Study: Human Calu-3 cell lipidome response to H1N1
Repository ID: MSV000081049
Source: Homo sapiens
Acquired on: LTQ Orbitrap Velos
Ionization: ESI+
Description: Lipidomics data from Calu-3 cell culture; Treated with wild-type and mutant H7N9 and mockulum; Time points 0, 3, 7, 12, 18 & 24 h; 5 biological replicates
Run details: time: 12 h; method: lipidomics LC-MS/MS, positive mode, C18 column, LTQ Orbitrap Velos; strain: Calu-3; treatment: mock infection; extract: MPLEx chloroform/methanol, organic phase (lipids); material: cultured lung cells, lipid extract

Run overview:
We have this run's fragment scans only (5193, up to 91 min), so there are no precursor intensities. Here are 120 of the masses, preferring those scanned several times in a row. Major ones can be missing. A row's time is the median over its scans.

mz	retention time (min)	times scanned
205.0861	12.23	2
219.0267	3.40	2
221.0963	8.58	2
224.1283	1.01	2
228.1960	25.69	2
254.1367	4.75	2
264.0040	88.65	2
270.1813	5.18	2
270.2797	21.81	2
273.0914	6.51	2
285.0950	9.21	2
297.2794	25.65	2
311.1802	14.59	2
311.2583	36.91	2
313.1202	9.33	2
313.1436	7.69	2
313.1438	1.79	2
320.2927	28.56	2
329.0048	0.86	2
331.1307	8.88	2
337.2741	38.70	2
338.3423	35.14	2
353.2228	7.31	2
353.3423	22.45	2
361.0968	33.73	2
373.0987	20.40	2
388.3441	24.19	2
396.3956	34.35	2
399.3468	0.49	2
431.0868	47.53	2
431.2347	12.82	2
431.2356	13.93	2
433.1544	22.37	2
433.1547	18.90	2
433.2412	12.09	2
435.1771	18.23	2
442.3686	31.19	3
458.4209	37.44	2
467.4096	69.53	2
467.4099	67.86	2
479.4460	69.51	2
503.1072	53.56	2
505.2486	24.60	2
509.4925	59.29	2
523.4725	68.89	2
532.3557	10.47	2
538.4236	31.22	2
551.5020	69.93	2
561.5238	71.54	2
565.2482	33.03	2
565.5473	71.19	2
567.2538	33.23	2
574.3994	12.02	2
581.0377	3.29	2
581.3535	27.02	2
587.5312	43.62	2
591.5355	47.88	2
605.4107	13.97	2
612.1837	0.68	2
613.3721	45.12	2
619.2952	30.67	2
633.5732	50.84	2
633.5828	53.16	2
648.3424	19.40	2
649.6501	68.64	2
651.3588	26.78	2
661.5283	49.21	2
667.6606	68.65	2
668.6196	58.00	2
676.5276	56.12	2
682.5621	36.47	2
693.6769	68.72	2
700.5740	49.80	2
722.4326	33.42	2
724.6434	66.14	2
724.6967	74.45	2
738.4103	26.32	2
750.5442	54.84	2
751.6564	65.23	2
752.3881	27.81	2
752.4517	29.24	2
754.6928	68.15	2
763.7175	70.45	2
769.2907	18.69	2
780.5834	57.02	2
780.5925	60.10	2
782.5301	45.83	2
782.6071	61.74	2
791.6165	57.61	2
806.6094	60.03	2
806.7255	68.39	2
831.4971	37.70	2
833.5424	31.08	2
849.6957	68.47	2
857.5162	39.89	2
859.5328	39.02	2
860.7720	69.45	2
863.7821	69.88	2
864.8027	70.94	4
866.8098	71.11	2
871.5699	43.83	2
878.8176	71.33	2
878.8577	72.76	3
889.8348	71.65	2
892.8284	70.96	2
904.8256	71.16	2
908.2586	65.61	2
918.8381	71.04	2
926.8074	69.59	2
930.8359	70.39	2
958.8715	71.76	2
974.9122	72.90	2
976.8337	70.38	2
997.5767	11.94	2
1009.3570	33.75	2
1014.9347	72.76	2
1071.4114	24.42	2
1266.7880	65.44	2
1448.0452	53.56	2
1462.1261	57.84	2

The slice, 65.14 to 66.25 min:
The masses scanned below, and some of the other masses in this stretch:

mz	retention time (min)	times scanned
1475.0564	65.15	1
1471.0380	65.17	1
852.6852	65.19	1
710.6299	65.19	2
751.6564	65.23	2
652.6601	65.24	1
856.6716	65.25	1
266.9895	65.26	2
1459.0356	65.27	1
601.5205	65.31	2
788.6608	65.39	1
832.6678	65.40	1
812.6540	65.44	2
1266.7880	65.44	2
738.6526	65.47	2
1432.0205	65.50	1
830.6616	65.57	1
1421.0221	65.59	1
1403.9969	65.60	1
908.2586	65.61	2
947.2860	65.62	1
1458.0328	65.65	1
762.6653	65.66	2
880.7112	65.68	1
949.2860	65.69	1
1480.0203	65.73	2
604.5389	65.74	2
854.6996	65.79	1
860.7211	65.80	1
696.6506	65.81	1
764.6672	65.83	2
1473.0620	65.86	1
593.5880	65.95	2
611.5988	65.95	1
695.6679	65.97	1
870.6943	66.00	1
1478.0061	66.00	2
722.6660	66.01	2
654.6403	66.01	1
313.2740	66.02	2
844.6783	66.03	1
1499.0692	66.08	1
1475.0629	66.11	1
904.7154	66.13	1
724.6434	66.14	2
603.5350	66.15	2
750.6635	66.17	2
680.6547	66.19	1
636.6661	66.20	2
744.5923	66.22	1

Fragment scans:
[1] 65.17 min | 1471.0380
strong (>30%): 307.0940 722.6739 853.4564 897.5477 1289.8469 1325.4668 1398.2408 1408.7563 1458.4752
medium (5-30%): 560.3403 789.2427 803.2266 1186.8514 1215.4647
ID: Ion formula probably C81H150NO17P2+. Some main peaks are unassigned, so the spectrum may be mixed.

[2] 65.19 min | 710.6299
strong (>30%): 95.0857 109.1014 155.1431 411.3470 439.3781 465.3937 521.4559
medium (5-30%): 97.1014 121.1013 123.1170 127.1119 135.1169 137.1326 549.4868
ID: Lipid: TG 40:1 (C43H80O6, [M+NH4]+).
Annotated peaks: 95.0857 = C7H11+; 97.1014 = C7H13+; 109.1014 = C8H13+; 121.1013 = C9H13+; 123.1170 = C9H15+; 127.1119 = C8H15O+; 135.1169 = C10H15+; 137.1326 = C10H17+; 155.1431 = C10H19O+; 411.3470 = C25H47O4+; 439.3781 = C27H51O4+; 465.3937 = C29H53O4+; 521.4559 = C33H61O4+; 549.4868 = C35H65O4+

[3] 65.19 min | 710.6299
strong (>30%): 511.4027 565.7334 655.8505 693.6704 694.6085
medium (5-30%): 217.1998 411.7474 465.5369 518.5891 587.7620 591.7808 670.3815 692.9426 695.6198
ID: The ion is C43H84NO6+. A better scan would help confirm this.

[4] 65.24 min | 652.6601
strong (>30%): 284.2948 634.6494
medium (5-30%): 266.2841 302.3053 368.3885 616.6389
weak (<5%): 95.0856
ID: Cer 42:0;O2, C42H85NO3, [M+H]+ (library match). Belongs to ceramide.
Annotated peaks: 95.0856 = C7H11+; 266.2841 = C18H36N+; 284.2948 = C18H38NO+; 302.3053 = C18H40NO2+; 368.3885 = C24H50NO+; 616.6389 = C42H82NO+ (2 H2O lost); 634.6494 = C42H84NO2+ (H2O lost)

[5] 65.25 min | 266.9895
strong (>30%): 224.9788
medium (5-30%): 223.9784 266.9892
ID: Reads as inorganic or metal-containing ion. (p = 0.80)

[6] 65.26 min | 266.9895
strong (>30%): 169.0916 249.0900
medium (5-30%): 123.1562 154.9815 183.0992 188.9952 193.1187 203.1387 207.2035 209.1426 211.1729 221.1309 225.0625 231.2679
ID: Reads as inorganic or metal-containing ion. A better scan would help confirm this. (p = 0.78)

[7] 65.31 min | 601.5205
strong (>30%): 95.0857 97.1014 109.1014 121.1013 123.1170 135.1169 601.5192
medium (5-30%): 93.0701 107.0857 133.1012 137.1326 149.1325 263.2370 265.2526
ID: Likely formula C39H70O5 ([M+H-H2O]+, ion C39H69O4+). (p = 0.84).
Annotated peaks: 93.0701 = C7H9+; 95.0857 = C7H11+; 97.1014 = C7H13+; 107.0857 = C8H11+; 109.1014 = C8H13+; 121.1013 = C9H13+; 123.1170 = C9H15+; 133.1012 = C10H13+; 135.1169 = C10H15+; 137.1326 = C10H17+; 149.1325 = C11H17+; 263.2370 = C18H31O+; 265.2526 = C18H33O+; 601.5192 = precursor

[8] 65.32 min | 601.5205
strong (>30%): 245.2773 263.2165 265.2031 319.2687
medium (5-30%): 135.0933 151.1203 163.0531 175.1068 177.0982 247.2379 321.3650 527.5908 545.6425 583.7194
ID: Ion formula probably C39H69O4+. A better scan would help confirm this.

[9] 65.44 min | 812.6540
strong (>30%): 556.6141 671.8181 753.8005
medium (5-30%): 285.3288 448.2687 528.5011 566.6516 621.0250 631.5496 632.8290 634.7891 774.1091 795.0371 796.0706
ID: Ion formula probably C47H91NO7P+.

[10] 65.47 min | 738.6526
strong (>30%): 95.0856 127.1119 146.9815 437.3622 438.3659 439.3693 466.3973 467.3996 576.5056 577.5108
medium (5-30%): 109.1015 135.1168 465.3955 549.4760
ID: Small ions: 135.1168 C10H15+, 127.1119 C8H15O+, 109.1015 C8H13+, 95.0856 C7H11+. No confident formula. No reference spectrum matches.

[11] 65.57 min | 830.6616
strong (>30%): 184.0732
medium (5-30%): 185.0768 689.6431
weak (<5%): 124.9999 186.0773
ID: The ion is C47H93NO8P+. (p = 0.97). Likely class: Glycerophospholipids.
Annotated peaks: 184.0732 = C5H15NO4P+; 689.6431 = C45H85O4+

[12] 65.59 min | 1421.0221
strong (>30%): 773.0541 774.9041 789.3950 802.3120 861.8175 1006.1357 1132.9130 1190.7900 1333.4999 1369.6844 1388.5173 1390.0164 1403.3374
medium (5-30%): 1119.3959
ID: Ion formula probably C77H148NO17P2+. Some main peaks are unassigned, so the spectrum may be mixed.

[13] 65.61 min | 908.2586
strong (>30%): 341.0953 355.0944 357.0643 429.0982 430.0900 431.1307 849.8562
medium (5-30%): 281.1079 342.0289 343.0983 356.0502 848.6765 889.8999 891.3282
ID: Reads as siloxane background ion. A better scan would help confirm this. (p = 0.93)

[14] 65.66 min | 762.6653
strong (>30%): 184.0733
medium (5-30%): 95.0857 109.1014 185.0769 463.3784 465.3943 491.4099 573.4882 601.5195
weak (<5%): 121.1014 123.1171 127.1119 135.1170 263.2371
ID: Lipid: TG 44:3 (C47H84O6, [M+NH4]+).
Annotated peaks: 95.0857 = C7H11+; 109.1014 = C8H13+; 121.1014 = C9H13+; 127.1119 = C8H15O+; 135.1170 = C10H15+; 263.2371 = C18H31O+; 463.3784 = C29H51O4+; 465.3943 = C29H53O4+; 491.4099 = C31H55O4+; 573.4882 = C37H65O4+; 601.5195 = C39H69O4+

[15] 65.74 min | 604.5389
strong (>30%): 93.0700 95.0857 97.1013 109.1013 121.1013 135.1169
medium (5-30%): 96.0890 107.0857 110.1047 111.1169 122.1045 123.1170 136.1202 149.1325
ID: Ion formula probably C39H71O4+.

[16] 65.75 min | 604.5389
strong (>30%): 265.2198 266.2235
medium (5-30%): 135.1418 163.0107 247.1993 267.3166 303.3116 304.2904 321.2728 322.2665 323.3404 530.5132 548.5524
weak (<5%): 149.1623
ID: Ion formula probably C39H71O4+. The selected precursor is its M+1 isotope peak.

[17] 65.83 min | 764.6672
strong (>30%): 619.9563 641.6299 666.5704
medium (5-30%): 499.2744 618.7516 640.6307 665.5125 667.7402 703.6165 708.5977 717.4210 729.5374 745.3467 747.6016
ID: Ion formula probably C47H88NO6+. The selected precursor is its M+2 isotope peak.

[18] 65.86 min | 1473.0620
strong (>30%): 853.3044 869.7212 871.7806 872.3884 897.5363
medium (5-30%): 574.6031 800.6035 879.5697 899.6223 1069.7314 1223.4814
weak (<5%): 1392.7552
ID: Ion formula probably C81H152NO17P2+. A better scan would help confirm this. Some main peaks are unassigned, so the spectrum may be mixed.

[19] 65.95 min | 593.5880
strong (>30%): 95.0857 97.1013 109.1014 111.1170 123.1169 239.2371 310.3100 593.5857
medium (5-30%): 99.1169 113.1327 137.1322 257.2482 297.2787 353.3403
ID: Candidate ion formulas, none certain: C39H77O3+, score 0.79. The first would be C39H76O3 as [M+H]+. Under C39H77O3+: fragments: 353.3403 C23H45O2+, 297.2787 C19H37O2+, 257.2482 C16H33O2+, 239.2371 C16H31O+, 137.1322 C10H17+, 123.1169 C9H15+, 113.1327 C8H17+, 111.1170 C8H15+, 109.1014 C8H13+, 99.1169 C7H15+, 97.1013 C7H13+, 95.0857 C7H11+. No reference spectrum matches.

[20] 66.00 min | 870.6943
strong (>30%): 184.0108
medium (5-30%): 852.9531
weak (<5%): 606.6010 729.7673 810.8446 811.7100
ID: Ion formula probably C50H97NO8P+. A better scan would help confirm this. Some main peaks are unassigned, so the spectrum may be mixed.

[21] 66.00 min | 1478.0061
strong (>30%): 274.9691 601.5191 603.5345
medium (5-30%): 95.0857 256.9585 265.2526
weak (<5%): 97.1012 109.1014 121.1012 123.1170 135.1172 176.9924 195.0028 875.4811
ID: Tentatively the lipid CL 72:5 (C81H148O17P2, [M+Na]+). (p = 0.58).
Annotated peaks: 95.0857 = C7H11+; 135.1172 = C10H15+; 256.9585 = C3H8NaO8P2+; 265.2526 = C18H33O+; 274.9691 = C3H10NaO9P2+

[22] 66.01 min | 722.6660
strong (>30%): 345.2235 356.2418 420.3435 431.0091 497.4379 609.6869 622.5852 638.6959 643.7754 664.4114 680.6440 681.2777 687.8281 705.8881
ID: The ion is C45H88NO5+. A better scan would help confirm this.

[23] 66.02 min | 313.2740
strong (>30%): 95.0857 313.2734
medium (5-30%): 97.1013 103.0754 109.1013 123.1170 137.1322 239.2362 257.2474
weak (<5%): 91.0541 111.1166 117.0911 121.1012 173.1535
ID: The ion is C19H37O3+. (p = 1.00). Likely class: Glycerolipids.
Annotated peaks: 95.0857 = C7H11+; 97.1013 = C7H13+; 103.0754 = C5H11O2+; 109.1013 = C8H13+; 111.1166 = C8H15+; 117.0911 = C6H13O2+; 121.1012 = C9H13+; 123.1170 = C9H15+; 137.1322 = C10H17+; 173.1535 = C10H21O2+; 239.2362 = C16H31O+ (C3H6O2 lost); 257.2474 = C16H33O2+ (C3H4O lost); 313.2734 = precursor

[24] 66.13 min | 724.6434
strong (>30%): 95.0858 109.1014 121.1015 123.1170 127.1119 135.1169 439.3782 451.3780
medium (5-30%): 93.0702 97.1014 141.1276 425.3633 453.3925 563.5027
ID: Lipid: TG 41:1 (C44H82O6, [M+NH4]+).
Annotated peaks: 93.0702 = C7H9+; 95.0858 = C7H11+; 97.1014 = C7H13+; 109.1014 = C8H13+; 121.1015 = C9H13+; 123.1170 = C9H15+; 127.1119 = C8H15O+; 135.1169 = C10H15+; 141.1276 = C9H17O+; 425.3633 = C26H49O4+; 439.3782 = C27H51O4+; 451.3780 = C28H51O4+; 453.3925 = C28H53O4+; 563.5027 = C36H67O4+

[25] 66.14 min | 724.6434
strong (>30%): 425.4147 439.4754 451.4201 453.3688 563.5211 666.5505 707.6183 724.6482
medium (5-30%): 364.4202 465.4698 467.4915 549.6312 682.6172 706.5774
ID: The ion is C44H86NO6+. A better scan would help confirm this.

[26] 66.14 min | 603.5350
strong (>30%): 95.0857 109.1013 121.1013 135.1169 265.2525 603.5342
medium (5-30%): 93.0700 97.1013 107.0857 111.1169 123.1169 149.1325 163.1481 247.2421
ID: Likely formula C39H72O5 ([M+H-H2O]+, ion C39H71O4+). (p = 0.96). Likely class: Glycerolipids.
Annotated peaks: 93.0700 = C7H9+; 95.0857 = C7H11+; 97.1013 = C7H13+; 107.0857 = C8H11+; 109.1013 = C8H13+; 111.1169 = C8H15+; 121.1013 = C9H13+; 123.1169 = C9H15+; 135.1169 = C10H15+; 149.1325 = C11H17+; 163.1481 = C12H19+; 247.2421 = C18H31+; 265.2525 = C18H33O+; 603.5342 = precursor

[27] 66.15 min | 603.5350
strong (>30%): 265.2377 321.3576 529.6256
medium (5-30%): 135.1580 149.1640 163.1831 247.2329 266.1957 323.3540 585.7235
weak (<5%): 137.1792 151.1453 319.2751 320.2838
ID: Ion formula probably C39H71O4+.

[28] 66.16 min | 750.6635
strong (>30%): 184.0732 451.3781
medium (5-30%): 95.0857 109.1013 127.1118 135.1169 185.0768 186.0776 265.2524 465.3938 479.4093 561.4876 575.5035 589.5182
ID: Lipid: TG 43:2 (C46H84O6, [M+NH4]+).
Annotated peaks: 95.0857 = C7H11+; 109.1013 = C8H13+; 127.1118 = C8H15O+; 135.1169 = C10H15+; 265.2524 = C18H33O+; 451.3781 = C28H51O4+; 465.3938 = C29H53O4+; 479.4093 = C30H55O4+; 561.4876 = C36H65O4+; 575.5035 = C37H67O4+; 589.5182 = C38H69O4+

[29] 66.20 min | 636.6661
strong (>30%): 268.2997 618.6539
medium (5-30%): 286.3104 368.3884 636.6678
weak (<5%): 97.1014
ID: Likely formula C42H85NO2 ([M+H]+, ion C42H86NO2+). (p = 1.00).
Annotated peaks: 268.2997 = C18H38N+; 286.3104 = C18H40NO+; 368.3884 = C24H50NO+; 618.6539 = C42H84NO+ (H2O lost); 636.6678 = precursor
Chance of each structure for C42H85NO2 [M+H]+: N-[(2S,3R)-3-hydroxyoctadecan-2-yl]tetracosanamide, CCCCCCCCCCCCCCCCCCCCCCCC(=O)NC(C)C(O)CCCCCCCCCCCCCCC, p=0.52; N-(1-hydroxyoctadecan-2-yl)tetracosanamide, CCCCCCCCCCCCCCCCCCCCCCCC(=O)NC(CO)CCCCCCCCCCCCCCCC, p=0.05; something else, p=0.43

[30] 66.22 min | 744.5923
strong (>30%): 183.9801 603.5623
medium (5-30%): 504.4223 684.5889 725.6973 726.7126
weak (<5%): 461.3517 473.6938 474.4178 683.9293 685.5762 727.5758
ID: Ion formula probably C42H83NO7P+. (p = 0.51)

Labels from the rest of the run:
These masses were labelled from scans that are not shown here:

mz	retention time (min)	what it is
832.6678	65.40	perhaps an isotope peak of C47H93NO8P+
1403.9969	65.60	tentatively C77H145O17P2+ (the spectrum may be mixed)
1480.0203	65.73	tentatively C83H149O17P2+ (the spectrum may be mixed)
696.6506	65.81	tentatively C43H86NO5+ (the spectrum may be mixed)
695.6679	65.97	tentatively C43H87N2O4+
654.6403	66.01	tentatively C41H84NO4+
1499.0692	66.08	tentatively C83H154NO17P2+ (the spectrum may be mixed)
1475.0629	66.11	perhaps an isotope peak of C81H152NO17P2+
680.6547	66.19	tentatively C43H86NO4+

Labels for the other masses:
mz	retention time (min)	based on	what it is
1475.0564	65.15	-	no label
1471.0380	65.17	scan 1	tentatively C81H150NO17P2+ (the spectrum may be mixed)
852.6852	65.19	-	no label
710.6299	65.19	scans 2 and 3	TG 40:1, C43H80O6 [M+NH4]+
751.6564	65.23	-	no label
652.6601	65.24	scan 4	putatively Cer 42:0;O2, C42H85NO3 [M+H]+
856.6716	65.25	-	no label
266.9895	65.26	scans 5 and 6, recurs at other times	probably an inorganic or metal-containing ion (perhaps background, or a peak's tail)
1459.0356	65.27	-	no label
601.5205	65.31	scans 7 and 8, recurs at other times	probably C39H70O5 [M+H-H2O]+ (perhaps background, or a peak's tail)
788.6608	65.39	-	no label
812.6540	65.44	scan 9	tentatively C47H91NO7P+
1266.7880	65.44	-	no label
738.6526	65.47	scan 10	no label
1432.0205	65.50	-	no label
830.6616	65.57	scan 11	C47H93NO8P+
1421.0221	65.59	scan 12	tentatively C77H148NO17P2+ (the spectrum may be mixed)
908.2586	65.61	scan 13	probably a siloxane background ion
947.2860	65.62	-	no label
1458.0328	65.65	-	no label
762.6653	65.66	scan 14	TG 44:3, C47H84O6 [M+NH4]+
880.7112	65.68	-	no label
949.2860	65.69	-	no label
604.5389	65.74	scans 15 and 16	perhaps an isotope peak of C39H71O4+
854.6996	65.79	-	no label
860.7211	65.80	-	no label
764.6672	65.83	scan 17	perhaps an isotope peak of C47H88NO6+
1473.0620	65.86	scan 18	tentatively C81H152NO17P2+ (the spectrum may be mixed)
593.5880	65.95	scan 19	no label
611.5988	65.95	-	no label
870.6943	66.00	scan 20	tentatively C50H97NO8P+ (the spectrum may be mixed)
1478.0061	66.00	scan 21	tentatively CL 72:5, C81H148O17P2 [M+Na]+
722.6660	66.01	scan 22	probably C45H88NO5+
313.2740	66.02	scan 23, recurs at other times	C19H37O3+ (perhaps background, or a peak's tail)
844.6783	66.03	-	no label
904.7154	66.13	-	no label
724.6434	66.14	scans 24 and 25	TG 41:1, C44H82O6 [M+NH4]+
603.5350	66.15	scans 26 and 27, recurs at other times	probably C39H72O5 [M+H-H2O]+ (perhaps background, or a peak's tail)
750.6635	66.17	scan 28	TG 43:2, C46H84O6 [M+NH4]+
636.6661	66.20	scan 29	probably C42H85NO2 [M+H]+
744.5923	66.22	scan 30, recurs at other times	tentatively C42H83NO7P+ (perhaps background, or a peak's tail)